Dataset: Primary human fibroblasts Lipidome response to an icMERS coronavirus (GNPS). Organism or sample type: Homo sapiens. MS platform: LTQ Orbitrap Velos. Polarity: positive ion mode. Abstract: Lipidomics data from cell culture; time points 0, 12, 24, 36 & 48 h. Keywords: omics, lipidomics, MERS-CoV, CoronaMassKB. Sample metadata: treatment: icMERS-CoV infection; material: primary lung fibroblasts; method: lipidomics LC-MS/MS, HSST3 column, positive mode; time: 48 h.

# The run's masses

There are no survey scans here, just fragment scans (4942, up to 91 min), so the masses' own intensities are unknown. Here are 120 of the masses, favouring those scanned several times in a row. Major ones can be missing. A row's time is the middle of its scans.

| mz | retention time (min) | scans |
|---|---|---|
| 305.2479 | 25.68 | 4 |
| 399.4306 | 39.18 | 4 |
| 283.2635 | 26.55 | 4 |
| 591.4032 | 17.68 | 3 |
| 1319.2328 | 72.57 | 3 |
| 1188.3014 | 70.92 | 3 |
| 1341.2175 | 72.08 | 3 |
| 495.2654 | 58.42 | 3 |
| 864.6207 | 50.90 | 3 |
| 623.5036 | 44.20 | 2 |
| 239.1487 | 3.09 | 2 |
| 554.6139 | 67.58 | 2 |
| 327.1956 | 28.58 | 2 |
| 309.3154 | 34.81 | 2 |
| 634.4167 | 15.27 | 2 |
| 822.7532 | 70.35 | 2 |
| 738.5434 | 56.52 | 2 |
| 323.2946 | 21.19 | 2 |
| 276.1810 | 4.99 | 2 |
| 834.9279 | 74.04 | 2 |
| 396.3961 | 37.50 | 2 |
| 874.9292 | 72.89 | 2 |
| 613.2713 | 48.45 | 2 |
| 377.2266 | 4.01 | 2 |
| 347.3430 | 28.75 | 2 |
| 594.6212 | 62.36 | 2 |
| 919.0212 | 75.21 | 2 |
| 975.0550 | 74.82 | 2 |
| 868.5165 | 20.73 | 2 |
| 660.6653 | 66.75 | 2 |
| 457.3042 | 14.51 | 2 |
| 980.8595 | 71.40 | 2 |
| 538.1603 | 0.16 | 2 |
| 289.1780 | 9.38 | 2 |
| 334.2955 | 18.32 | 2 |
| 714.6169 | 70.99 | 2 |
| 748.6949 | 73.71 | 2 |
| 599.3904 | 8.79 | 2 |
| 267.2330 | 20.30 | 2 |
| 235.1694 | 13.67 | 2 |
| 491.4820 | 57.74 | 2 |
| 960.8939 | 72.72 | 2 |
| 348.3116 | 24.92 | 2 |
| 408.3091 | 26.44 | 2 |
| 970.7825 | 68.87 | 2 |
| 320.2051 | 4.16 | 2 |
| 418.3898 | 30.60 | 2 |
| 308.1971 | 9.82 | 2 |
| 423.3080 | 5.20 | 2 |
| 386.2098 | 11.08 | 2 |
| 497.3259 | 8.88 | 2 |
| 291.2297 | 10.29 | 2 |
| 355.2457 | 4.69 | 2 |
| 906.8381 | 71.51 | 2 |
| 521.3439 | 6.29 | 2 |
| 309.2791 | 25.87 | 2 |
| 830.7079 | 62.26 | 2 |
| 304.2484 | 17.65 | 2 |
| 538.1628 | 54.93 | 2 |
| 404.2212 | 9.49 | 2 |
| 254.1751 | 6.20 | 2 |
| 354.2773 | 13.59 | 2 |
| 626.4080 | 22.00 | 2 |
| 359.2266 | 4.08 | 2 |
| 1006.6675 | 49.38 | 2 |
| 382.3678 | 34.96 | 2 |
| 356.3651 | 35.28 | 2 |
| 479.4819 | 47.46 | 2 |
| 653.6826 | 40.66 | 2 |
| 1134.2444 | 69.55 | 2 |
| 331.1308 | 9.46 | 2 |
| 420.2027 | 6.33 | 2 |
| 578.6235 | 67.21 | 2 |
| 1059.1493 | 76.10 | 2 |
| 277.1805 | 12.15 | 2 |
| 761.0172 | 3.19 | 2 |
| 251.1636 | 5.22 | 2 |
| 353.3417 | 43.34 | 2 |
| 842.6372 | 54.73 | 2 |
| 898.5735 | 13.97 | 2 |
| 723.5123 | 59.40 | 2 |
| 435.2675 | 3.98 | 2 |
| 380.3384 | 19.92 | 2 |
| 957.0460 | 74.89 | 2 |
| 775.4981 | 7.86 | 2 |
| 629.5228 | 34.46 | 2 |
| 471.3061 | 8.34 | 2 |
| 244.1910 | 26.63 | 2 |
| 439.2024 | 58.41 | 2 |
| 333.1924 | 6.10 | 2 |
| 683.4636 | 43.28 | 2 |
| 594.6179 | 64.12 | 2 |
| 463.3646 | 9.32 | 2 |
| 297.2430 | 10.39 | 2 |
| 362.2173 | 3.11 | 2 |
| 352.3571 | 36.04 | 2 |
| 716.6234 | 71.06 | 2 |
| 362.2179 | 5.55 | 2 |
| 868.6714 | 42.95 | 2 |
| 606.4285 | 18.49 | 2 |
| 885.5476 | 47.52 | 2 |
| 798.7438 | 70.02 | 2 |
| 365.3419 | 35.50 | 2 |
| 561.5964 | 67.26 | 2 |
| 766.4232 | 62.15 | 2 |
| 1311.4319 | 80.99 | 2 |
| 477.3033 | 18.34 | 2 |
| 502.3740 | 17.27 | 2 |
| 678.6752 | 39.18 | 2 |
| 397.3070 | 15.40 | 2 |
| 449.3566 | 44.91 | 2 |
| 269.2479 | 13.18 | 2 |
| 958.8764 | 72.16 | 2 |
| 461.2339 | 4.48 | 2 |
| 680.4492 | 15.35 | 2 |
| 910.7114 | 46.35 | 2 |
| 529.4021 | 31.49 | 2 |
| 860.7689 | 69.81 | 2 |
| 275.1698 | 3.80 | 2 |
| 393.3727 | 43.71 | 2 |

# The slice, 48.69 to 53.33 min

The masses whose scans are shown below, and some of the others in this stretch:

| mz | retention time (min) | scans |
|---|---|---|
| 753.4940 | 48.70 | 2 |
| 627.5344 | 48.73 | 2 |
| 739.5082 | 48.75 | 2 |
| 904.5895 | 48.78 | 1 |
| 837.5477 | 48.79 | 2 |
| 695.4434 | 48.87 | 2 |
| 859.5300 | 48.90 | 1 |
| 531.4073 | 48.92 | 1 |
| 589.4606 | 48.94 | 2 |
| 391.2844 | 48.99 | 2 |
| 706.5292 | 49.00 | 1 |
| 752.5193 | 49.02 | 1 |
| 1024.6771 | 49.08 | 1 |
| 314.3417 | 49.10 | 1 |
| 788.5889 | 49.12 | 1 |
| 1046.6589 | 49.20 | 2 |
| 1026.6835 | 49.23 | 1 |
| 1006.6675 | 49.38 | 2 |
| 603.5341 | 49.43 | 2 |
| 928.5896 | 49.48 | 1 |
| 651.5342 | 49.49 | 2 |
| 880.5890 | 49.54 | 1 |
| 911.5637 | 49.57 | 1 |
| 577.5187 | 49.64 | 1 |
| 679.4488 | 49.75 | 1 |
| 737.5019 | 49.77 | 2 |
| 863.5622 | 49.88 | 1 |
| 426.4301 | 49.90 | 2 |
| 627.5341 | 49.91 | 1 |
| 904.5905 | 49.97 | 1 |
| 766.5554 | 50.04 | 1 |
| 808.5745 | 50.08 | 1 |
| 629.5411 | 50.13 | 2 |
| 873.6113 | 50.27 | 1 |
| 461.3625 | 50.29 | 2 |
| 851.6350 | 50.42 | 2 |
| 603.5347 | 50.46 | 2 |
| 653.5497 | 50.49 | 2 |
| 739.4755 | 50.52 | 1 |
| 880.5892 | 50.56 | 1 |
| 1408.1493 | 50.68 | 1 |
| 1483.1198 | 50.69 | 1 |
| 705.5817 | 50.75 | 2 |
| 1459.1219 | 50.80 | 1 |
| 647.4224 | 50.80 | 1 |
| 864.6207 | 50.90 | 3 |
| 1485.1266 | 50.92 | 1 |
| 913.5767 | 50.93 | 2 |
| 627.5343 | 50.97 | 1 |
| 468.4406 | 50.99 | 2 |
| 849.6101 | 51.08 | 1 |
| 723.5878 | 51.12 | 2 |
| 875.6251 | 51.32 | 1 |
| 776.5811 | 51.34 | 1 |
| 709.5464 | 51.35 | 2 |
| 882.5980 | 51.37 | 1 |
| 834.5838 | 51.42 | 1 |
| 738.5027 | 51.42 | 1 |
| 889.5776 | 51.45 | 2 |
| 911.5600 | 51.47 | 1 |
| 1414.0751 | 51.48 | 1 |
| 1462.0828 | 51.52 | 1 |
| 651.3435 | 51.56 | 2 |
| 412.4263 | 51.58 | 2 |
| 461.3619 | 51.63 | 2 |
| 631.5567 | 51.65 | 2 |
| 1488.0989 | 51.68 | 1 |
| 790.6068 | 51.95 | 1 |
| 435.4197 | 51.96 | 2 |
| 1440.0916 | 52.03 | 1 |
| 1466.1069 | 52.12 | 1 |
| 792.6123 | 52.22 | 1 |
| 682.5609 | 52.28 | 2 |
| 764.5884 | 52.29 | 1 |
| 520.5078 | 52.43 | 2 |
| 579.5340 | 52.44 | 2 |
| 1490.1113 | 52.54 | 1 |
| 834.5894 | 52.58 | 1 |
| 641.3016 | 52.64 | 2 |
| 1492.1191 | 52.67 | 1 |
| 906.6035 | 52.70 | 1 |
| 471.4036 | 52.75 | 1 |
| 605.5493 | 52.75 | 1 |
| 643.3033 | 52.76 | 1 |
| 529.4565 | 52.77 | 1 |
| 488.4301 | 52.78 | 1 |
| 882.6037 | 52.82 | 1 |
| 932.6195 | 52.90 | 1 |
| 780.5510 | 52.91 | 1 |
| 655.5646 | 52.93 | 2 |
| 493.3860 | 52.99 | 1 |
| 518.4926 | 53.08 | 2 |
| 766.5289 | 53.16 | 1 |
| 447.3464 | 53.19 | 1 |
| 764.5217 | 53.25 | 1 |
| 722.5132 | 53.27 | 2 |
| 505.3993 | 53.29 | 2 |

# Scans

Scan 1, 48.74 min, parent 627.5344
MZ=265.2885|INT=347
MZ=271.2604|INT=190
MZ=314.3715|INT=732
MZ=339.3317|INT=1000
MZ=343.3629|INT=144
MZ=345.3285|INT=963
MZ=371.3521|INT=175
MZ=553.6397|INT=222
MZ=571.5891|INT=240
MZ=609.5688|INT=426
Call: Ion formula C41H71O4+; adduct and structure open. This scan alone may not settle the call.

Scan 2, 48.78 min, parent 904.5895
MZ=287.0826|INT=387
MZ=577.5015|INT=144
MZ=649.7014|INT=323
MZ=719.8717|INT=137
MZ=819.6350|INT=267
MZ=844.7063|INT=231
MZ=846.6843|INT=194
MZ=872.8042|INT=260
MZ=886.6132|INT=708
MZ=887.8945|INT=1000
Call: Best ion formula, uncertain: C47H87NO13P+. Some main peaks are unassigned, so the spectrum may be mixed.

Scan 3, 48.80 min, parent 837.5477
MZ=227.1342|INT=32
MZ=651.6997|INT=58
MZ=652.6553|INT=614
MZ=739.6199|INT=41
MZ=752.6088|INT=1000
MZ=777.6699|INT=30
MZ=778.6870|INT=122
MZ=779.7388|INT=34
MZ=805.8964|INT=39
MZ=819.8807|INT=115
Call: Best ion formula, uncertain: C43H82O13P+. Another ion of the same compound would help confirm this. Some main peaks are unassigned, so the spectrum may be mixed.

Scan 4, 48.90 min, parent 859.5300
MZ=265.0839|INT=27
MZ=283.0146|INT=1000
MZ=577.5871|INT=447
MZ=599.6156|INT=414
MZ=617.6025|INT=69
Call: Best ion formula, uncertain: C43H81NaO13P+.

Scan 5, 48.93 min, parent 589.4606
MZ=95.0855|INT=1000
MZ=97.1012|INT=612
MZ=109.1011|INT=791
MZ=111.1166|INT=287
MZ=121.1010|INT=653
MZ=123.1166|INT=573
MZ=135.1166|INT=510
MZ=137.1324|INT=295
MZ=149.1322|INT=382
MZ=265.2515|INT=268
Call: Low-mass fragments fit 149.1322 C11H17+, 137.1324 C10H17+, 135.1166 C10H15+, 123.1166 C9H15+, 121.1010 C9H13+, 111.1166 C8H15+, 109.1011 C8H13+, 97.1012 C7H13+, 95.0855 C7H11+. Formula candidates: C40H61O3+, score 0.45; C33H66O6P+, score 0.19.

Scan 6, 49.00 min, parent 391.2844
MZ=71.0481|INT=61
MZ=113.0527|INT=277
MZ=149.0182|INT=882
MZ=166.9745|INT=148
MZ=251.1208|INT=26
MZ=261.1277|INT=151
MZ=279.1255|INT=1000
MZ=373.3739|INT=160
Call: Best ion formula, uncertain: C24H39O4+. Some main peaks are unassigned, so the spectrum may be mixed.

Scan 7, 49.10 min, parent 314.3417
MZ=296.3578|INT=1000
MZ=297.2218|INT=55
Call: Best ion formula, uncertain: C20H44NO+. This scan alone may not settle the call.

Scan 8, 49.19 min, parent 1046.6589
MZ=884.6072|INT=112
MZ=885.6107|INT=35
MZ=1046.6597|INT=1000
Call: C52H97NNaO18+; most likely C52H97NO18 as [M+Na]+. No structure assigned. Estimated probability 0.83.
Peaks:
- 884.6072 C46H87NNaO13+ loss of C6H10O5
- 1046.6597 C52H97NNaO18+ precursor
Structure candidates for C52H97NO18 [M+Na]+, most likely first:
- CCCCCCCCCCCCCC=CC(O)C(COC1OC(CO)C(OC2OC(CO)C(OC3OC(CO)C(O)C(O)C3O)C(O)C2O)C(O)C1O)NC(=O)CCCCCCCCCCCCCCC: 11%
- iGb3Cer d18:1/16:0, CCCCCCCCCCCCCC=CC(O)C(COC1OC(CO)C(OC2OC(CO)C(O)C(OC3OC(CO)C(O)C(O)C3O)C2O)C(O)C1O)NC(=O)CCCCCCCCCCCCCCC: 7%
- none of these: 82%

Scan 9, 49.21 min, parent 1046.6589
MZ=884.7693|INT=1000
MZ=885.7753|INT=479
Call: Best ion formula, uncertain: C52H97NNaO18+. This scan alone may not settle the call.

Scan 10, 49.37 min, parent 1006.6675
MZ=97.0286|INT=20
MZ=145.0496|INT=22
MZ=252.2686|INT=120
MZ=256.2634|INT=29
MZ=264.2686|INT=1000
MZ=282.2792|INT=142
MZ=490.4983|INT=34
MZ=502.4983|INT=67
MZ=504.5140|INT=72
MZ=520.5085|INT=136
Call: C52H96NO17+; most likely C52H97NO18 as [M+H-H2O]+. No structure assigned. Estimated probability 0.98.
Peaks:
- 252.2686 C17H34N+
- 264.2686 C18H34N+
- 282.2792 C18H36NO+
- 502.4983 C34H64NO+
- 504.5140 C34H66NO+
Structure candidates for C52H97NO18 [M+H-H2O]+, most likely first:
- CCCCCCCCCCCCCC=CC(O)C(COC1OC(CO)C(OC2OC(CO)C(OC3OC(CO)C(O)C(O)C3O)C(O)C2O)C(O)C1O)NC(=O)CCCCCCCCCCCCCCC: 24%
- iGb3Cer d18:1/16:0, CCCCCCCCCCCCCC=CC(O)C(COC1OC(CO)C(OC2OC(CO)C(O)C(OC3OC(CO)C(O)C(O)C3O)C2O)C(O)C1O)NC(=O)CCCCCCCCCCCCCCC: 6%
- CCCCCCCCCCCCCC=CC(O)C(COC1OC(COC2OC(COC3OC(CO)C(O)C(O)C3O)C(O)C(O)C2O)C(O)C(O)C1O)NC(=O)CCCCCCCCCCCCCCC: 4%
- none of these: 66%

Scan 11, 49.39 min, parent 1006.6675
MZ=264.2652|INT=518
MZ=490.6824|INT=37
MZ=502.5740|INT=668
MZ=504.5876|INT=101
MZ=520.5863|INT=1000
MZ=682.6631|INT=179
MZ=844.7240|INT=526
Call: Best ion formula, uncertain: C52H96NO17+. Some main peaks are unassigned, so the spectrum may be mixed.

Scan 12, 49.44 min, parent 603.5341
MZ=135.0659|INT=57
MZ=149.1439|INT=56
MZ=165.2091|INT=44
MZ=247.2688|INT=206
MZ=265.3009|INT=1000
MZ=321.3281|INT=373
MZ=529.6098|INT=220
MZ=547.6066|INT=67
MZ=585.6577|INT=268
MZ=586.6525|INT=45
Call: Best ion formula, uncertain: C39H71O4+.

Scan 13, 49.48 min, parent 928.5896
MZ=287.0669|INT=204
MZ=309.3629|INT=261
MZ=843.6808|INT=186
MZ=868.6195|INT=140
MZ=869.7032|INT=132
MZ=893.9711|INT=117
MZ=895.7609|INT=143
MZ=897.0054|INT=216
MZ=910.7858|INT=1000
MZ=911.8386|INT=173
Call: Best ion formula, uncertain: C49H87NO13P+. Some main peaks are unassigned, so the spectrum may be mixed.

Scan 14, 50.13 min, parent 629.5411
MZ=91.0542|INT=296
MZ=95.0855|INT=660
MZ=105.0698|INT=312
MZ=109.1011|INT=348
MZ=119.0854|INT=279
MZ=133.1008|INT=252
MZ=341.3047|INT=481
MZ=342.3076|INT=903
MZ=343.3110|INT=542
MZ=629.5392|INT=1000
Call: Low-mass fragments fit 133.1008 C10H13+, 119.0854 C9H11+, 109.1011 C8H13+, 105.0698 C8H9+, 95.0855 C7H11+, 91.0542 C7H7+.

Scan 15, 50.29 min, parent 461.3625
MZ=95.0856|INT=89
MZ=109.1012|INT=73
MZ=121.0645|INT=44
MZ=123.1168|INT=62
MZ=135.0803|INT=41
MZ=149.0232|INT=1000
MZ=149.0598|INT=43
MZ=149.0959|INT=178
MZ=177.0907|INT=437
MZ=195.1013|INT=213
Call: Best ion formula, uncertain: C29H49O4+. Estimated probability 0.88.
Peaks:
- 95.0856 C7H11+
- 109.1012 C8H13+
- 121.0645 C8H9O+
- 123.1168 C9H15+
- 135.0803 C9H11O+
- 149.0232 C8H5O3+
- 149.0598 C9H9O2+
- 149.0959 C10H13O+
- 177.0907 C11H13O2+
- 195.1013 C11H15O3+

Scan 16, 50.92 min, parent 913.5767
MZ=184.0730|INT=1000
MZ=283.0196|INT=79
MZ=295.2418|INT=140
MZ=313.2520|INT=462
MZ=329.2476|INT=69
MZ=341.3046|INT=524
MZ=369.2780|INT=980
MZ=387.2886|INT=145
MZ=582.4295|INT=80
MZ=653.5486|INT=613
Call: Unknown.

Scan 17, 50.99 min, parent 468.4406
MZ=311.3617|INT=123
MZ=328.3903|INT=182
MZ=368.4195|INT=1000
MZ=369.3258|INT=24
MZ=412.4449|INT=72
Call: Ion formula C29H58NO3+; adduct and structure open. This scan alone may not settle the call.

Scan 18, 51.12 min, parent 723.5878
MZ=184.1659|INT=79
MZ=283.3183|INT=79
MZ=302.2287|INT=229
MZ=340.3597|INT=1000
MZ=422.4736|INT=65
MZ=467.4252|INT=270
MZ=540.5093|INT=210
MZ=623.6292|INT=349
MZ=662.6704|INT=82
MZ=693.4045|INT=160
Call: Best ion formula, uncertain: C42H79N2O7+. This scan alone may not settle the call.

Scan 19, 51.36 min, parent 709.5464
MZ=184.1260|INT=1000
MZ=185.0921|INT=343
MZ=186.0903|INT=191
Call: A weak lead: PC 29:0, C37H74NO8P, [M+NH4]+. This scan alone may not settle the call. Estimated probability 0.60.
Peaks:
- 185.0921 C8H13N2O3+
- 186.0903 C12H12NO+

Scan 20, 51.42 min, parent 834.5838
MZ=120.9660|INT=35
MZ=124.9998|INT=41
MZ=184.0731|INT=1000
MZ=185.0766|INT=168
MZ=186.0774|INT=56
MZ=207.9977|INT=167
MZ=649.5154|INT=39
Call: A weak lead: PC 36:2;O3, C44H84NO11P, [M+H]+. This scan alone may not settle the call. Estimated probability 0.67.
Peaks:
- 124.9998 C2H6O4P+
- 184.0731 C5H15NO4P+

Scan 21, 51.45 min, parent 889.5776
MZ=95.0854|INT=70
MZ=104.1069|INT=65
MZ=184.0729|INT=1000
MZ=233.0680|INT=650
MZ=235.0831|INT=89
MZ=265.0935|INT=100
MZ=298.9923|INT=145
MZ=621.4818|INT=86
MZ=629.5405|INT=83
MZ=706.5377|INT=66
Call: Low-mass fragments fit 104.1069 C5H14NO+, 95.0854 C7H11+.

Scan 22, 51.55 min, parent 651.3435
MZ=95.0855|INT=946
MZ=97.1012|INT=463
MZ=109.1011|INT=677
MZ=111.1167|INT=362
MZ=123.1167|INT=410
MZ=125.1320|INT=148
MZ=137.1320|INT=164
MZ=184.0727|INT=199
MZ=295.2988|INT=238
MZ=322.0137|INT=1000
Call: Low-mass fragments fit 137.1320 C10H17+, 125.1320 C9H17+, 123.1167 C9H15+, 111.1167 C8H15+, 109.1011 C8H13+, 97.1012 C7H13+, 95.0855 C7H11+.

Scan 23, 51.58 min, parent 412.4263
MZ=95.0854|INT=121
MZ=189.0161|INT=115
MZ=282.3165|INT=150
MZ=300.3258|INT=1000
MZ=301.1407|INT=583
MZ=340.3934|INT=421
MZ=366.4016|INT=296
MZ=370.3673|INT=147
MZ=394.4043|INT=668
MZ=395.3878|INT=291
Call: Low-mass fragments fit 95.0854 C7H11+.

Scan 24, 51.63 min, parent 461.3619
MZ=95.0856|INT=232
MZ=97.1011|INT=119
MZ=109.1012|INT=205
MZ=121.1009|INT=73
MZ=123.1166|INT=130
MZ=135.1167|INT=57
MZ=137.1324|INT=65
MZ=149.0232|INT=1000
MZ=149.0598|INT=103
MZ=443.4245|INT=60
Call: C29H49O4+; most likely C29H48O4 as [M+H]+. No structure assigned. Estimated probability 0.87. Class: Benzene and substituted derivatives.
Peaks:
- 95.0856 C7H11+
- 97.1011 C7H13+
- 109.1012 C8H13+
- 121.1009 C9H13+
- 123.1166 C9H15+
- 135.1167 C10H15+
- 137.1324 C10H17+
- 149.0232 C8H5O3+
- 149.0598 C9H9O2+
Structure candidates for C29H48O4 [M+H]+, most likely first:
- 1-O-decyl 2-O-undecyl benzene-1,2-dicarboxylate, CCCCCCCCCCCOC(=O)c1ccccc1C(=O)OCCCCCCCCCC: 19%
- 2-henicosoxycarbonylbenzoic acid, CCCCCCCCCCCCCCCCCCCCCOC(=O)c1ccccc1C(=O)O: 7%
- 1-O-decyl 2-O-(9-methyldecyl) benzene-1,2-dicarboxylate, CCCCCCCCCCOC(=O)c1ccccc1C(=O)OCCCCCCCCC(C)C: 3%
- none of these: 71%

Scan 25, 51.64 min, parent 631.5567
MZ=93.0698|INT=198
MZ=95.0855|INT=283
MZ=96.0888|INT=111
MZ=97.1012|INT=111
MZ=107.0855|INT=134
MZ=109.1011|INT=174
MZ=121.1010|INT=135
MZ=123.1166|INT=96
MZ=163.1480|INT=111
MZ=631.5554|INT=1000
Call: Low-mass fragments fit 163.1480 C12H19+, 123.1166 C9H15+, 121.1010 C9H13+, 109.1011 C8H13+, 107.0855 C8H11+, 97.1012 C7H13+, 95.0855 C7H11+, 93.0698 C7H9+. Formula candidates: C41H76O2P+, score 0.51; C43H71N2O+, score 0.49. The first would be C41H75O2P as [M+H]+.

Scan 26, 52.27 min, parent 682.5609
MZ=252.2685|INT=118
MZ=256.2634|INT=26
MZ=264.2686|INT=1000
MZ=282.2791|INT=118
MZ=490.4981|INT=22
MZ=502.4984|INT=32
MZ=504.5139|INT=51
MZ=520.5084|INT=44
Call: A weak lead: HexCer 34:1;O2, C40H77NO8, [M+H-H2O]+. Estimated probability 0.50.
Peaks:
- 252.2685 C17H34N+
- 264.2686 C18H34N+
- 282.2791 C18H36NO+
- 504.5139 C34H66NO+ loss of C6H10O6
- 520.5084 C34H66NO2+ loss of C6H10O5

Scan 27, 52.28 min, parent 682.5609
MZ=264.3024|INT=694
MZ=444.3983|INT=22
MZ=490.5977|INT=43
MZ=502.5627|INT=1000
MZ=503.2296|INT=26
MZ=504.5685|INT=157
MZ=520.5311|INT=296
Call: Ion formula C40H76NO7+; adduct and structure open. This scan alone may not settle the call. Some main peaks are unassigned, so the spectrum may be mixed.

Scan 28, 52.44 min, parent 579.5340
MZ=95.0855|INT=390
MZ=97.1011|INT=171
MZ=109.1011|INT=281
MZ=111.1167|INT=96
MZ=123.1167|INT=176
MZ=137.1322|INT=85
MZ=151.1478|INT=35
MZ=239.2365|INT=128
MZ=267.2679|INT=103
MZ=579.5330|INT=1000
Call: Best ion formula, uncertain: C37H71O4+.
Peaks:
- 95.0855 C7H11+
- 97.1011 C7H13+
- 109.1011 C8H13+
- 111.1167 C8H15+
- 123.1167 C9H15+
- 137.1322 C10H17+
- 151.1478 C11H19+
- 239.2365 C16H31O+
- 267.2679 C18H35O+
- 579.5330 C37H71O4+ precursor

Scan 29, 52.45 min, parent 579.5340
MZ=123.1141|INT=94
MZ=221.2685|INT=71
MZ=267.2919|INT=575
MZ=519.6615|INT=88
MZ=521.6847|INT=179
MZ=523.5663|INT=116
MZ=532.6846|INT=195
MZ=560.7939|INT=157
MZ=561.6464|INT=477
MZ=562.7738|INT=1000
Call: Ion formula C37H71O4+; adduct and structure open. This scan alone may not settle the call.

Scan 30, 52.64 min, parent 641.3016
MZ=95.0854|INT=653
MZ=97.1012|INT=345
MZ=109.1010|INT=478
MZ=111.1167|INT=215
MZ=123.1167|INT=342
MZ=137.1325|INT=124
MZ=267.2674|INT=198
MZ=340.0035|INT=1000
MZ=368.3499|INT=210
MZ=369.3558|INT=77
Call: Low-mass fragments fit 137.1325 C10H17+, 123.1167 C9H15+, 111.1167 C8H15+, 109.1010 C8H13+, 97.1012 C7H13+, 95.0854 C7H11+.

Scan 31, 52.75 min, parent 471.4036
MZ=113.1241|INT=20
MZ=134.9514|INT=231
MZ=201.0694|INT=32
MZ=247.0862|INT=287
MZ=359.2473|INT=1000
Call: Best ion formula, uncertain: C28H55O5+. This scan alone may not settle the call. Some main peaks are unassigned, so the spectrum may be mixed.

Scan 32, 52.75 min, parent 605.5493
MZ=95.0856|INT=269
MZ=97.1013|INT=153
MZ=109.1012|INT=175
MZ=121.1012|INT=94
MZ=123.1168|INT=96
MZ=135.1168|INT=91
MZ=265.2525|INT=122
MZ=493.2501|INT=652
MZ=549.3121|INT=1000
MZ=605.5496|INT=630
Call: Best ion formula, uncertain: C39H73O4+. Some main peaks are unassigned, so the spectrum may be mixed.

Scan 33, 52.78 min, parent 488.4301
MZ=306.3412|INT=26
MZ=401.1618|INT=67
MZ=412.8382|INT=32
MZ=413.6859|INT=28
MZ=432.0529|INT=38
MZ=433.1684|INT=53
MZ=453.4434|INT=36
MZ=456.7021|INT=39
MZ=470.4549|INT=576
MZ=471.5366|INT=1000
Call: Best ion formula, uncertain: C28H58NO5+. This scan alone may not settle the call. Some main peaks are unassigned, so the spectrum may be mixed.

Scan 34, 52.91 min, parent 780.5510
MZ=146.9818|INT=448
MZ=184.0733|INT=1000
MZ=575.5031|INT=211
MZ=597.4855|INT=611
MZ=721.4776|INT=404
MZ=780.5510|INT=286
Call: Ion formula C42H80NNaO8P+; adduct and structure open. Estimated probability 0.99.
Peaks:
- 146.9818 C2H5NaO4P+
- 721.4776 C39H71NaO8P+ loss of C3H9N
- 780.5510 C42H80NNaO8P+ precursor

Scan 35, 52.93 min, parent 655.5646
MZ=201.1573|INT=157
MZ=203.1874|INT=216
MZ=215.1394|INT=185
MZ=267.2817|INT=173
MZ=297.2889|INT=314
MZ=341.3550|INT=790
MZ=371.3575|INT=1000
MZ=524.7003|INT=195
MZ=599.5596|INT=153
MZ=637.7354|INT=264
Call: Ion formula C43H75O4+; adduct and structure open. This scan alone may not settle the call.

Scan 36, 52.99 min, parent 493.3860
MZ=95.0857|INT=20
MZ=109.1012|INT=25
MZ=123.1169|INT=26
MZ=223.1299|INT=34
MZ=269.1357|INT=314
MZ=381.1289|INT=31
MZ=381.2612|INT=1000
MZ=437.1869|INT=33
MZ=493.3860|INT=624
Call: C28H54NaO5+; most likely C28H54O5 as [M+Na]+. No structure assigned. Estimated probability 0.96.
Peaks:
- 269.1357 C12H22NaO5+
- 381.2612 C20H38NaO5+ loss of C8H16
- 493.3860 C28H54NaO5+ precursor
Structure candidates for C28H54O5 [M+Na]+, most likely first:
- dioctyl 2-(8-hydroxyoctyl)-2-methylpropanedioate, CCCCCCCCOC(=O)C(C)(CCCCCCCCO)C(=O)OCCCCCCCC: 5%
- 2-ethylhexyl 6-[6-(2-ethylhexoxy)-6-oxohexoxy]hexanoate, CCCCC(CC)COC(=O)CCCCCOCCCCCC(=O)OCC(CC)CCCC: 5%
- none of these: 90%

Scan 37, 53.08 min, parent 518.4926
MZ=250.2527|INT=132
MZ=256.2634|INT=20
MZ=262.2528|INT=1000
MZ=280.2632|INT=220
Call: Ion formula C34H64NO2+; adduct and structure open. Estimated probability 1.00. Class: Sphingolipids.
Peaks:
- 250.2527 C17H32N+
- 262.2528 C18H32N+
- 280.2632 C18H34NO+

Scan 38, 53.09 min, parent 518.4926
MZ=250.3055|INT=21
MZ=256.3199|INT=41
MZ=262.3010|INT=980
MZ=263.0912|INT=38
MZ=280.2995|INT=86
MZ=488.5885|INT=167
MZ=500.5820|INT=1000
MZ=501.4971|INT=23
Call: Ion formula C34H64NO2+; adduct and structure open. This scan alone may not settle the call. Some main peaks are unassigned, so the spectrum may be mixed.

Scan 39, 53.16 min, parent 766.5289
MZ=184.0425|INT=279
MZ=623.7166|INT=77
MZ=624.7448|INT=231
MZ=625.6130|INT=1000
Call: Ion formula C43H75NO8P+; adduct and structure open. The selected precursor is its M+2 isotope peak.

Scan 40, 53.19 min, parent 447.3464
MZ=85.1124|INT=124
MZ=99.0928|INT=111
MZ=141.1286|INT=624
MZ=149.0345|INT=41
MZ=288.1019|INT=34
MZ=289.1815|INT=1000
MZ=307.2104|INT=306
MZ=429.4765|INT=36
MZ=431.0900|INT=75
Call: Best ion formula, uncertain: C28H47O4+.

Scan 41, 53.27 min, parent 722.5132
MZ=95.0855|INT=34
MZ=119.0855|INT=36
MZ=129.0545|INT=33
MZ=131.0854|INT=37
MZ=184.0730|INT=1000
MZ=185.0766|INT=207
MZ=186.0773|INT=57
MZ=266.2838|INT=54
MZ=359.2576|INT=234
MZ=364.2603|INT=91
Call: Ion formula C41H73NO7P+; adduct and structure open. Estimated probability 0.99. Class: Glycerophospholipids.
Peaks:
- 184.0730 C5H15NO4P+
- 266.2838 C18H36N+
- 359.2576 C23H35O3+
- 364.2603 C18H39NO4P+

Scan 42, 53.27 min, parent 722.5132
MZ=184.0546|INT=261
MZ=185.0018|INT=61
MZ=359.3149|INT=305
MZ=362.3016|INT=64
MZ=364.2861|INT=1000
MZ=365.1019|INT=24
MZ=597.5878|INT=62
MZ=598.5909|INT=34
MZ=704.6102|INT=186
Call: Ion formula C41H73NO7P+; adduct and structure open. This scan alone may not settle the call. Estimated probability 0.97.
Peaks:
- 359.3149 C21H43O4+
- 364.2861 C22H38NO3+

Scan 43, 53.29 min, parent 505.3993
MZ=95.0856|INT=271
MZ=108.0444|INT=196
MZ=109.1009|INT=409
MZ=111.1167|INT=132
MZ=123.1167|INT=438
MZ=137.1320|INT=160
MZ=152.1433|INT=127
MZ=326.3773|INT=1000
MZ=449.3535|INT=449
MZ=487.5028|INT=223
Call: Formula candidates: C30H53N2O4+, score 0.62. The first would be C30H52N2O4 as [M+H]+. Assuming C30H53N2O4+: fragments: 326.3773 C22H48N+, 152.1433 C10H18N+, 137.1320 C10H17+, 123.1167 C9H15+, 111.1167 C8H15+, 109.1009 C8H13+, 108.0444 C6H6NO+, 95.0856 C7H11+.

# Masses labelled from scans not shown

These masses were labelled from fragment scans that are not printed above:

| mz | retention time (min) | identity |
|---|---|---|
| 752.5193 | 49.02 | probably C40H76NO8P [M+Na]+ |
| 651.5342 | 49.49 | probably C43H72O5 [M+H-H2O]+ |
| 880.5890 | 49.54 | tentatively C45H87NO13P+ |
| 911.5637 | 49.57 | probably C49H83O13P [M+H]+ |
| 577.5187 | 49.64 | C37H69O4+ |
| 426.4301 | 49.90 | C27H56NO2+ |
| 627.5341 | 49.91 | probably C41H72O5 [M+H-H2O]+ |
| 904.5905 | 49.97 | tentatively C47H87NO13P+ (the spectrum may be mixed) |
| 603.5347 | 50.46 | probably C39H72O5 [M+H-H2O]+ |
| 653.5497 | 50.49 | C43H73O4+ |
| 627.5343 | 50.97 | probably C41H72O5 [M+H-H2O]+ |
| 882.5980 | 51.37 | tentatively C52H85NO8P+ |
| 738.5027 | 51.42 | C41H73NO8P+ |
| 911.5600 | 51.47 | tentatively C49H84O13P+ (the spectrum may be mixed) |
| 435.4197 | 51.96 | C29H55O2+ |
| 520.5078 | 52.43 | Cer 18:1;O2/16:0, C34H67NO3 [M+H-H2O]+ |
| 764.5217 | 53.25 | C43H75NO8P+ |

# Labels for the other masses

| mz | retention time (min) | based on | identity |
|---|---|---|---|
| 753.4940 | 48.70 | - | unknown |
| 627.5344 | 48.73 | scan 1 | probably C41H71O4+ |
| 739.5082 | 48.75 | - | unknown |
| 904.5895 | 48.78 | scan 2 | tentatively C47H87NO13P+ (the spectrum may be mixed) |
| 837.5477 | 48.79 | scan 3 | tentatively C43H82O13P+ (the spectrum may be mixed) |
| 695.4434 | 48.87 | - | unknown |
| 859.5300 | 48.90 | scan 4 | tentatively C43H81NaO13P+ |
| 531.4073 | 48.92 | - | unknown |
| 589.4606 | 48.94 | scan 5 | unknown |
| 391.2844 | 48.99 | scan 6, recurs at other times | tentatively C24H39O4+ (the spectrum may be mixed) (perhaps background, or a peak's tail) |
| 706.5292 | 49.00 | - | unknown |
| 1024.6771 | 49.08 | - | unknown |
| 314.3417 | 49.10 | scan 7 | tentatively C20H44NO+ |
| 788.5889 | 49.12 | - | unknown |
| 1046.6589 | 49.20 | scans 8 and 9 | probably C52H97NO18 [M+Na]+ |
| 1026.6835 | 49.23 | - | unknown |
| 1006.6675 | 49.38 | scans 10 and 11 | probably C52H97NO18 [M+H-H2O]+ |
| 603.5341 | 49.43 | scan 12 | tentatively C39H71O4+ |
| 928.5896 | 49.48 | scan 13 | tentatively C49H87NO13P+ (the spectrum may be mixed) |
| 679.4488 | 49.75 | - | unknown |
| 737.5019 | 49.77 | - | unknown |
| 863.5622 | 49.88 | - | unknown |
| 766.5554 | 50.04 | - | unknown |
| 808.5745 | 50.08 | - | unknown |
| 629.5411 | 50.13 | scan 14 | unknown |
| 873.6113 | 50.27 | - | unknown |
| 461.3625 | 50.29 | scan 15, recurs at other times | tentatively C29H49O4+ (perhaps background, or a peak's tail) |
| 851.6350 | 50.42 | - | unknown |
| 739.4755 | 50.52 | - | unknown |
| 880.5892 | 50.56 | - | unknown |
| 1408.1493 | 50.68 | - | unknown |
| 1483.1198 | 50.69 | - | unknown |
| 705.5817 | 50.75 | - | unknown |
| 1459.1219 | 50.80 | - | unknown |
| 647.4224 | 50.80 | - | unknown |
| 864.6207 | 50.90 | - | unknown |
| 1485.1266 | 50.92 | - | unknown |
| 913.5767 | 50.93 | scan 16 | unknown |
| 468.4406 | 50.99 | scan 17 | probably C29H58NO3+ |
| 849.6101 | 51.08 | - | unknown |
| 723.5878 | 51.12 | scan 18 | tentatively C42H79N2O7+ |
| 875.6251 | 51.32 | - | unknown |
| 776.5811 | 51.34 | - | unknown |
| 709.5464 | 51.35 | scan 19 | tentatively PC 29:0, C37H74NO8P [M+NH4]+ |
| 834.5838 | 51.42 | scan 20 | tentatively PC 36:2;O3, C44H84NO11P [M+H]+ |
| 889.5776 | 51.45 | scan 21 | unknown |
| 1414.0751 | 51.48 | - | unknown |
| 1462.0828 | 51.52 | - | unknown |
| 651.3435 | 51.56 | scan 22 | unknown |
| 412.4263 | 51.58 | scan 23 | unknown |
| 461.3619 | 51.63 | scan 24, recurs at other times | probably C29H48O4 [M+H]+ (perhaps background, or a peak's tail) |
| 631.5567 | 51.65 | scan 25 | unknown |
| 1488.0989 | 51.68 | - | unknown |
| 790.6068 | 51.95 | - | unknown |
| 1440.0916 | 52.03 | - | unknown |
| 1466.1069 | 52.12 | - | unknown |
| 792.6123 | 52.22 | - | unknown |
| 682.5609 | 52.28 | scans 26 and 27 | tentatively HexCer 34:1;O2, C40H77NO8 [M+H-H2O]+ |
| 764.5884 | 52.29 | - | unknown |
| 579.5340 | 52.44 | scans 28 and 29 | tentatively C37H71O4+ |
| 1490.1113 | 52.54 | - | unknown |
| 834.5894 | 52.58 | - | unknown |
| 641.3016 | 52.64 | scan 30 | unknown |
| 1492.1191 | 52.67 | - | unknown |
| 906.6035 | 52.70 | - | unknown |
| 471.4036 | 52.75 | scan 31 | tentatively C28H55O5+ (the spectrum may be mixed) |
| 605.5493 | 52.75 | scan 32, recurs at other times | tentatively C39H73O4+ (the spectrum may be mixed) (perhaps background, or a peak's tail) |
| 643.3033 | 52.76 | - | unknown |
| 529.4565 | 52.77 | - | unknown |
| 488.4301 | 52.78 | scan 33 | tentatively C28H58NO5+ (the spectrum may be mixed) |
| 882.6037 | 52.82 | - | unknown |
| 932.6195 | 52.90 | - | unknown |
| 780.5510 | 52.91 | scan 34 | C42H80NNaO8P+ |
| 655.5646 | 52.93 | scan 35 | probably C43H75O4+ |
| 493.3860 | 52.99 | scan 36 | probably C28H54O5 [M+Na]+ |
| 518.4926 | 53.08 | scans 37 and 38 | C34H64NO2+ |
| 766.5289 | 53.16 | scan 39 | perhaps an isotope peak of C43H75NO8P+ |
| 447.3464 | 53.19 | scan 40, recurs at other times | tentatively C28H47O4+ (perhaps background, or a peak's tail) |
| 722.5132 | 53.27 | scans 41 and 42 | C41H73NO7P+ |
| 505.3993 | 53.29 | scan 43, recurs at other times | unknown (perhaps background, or a peak's tail) |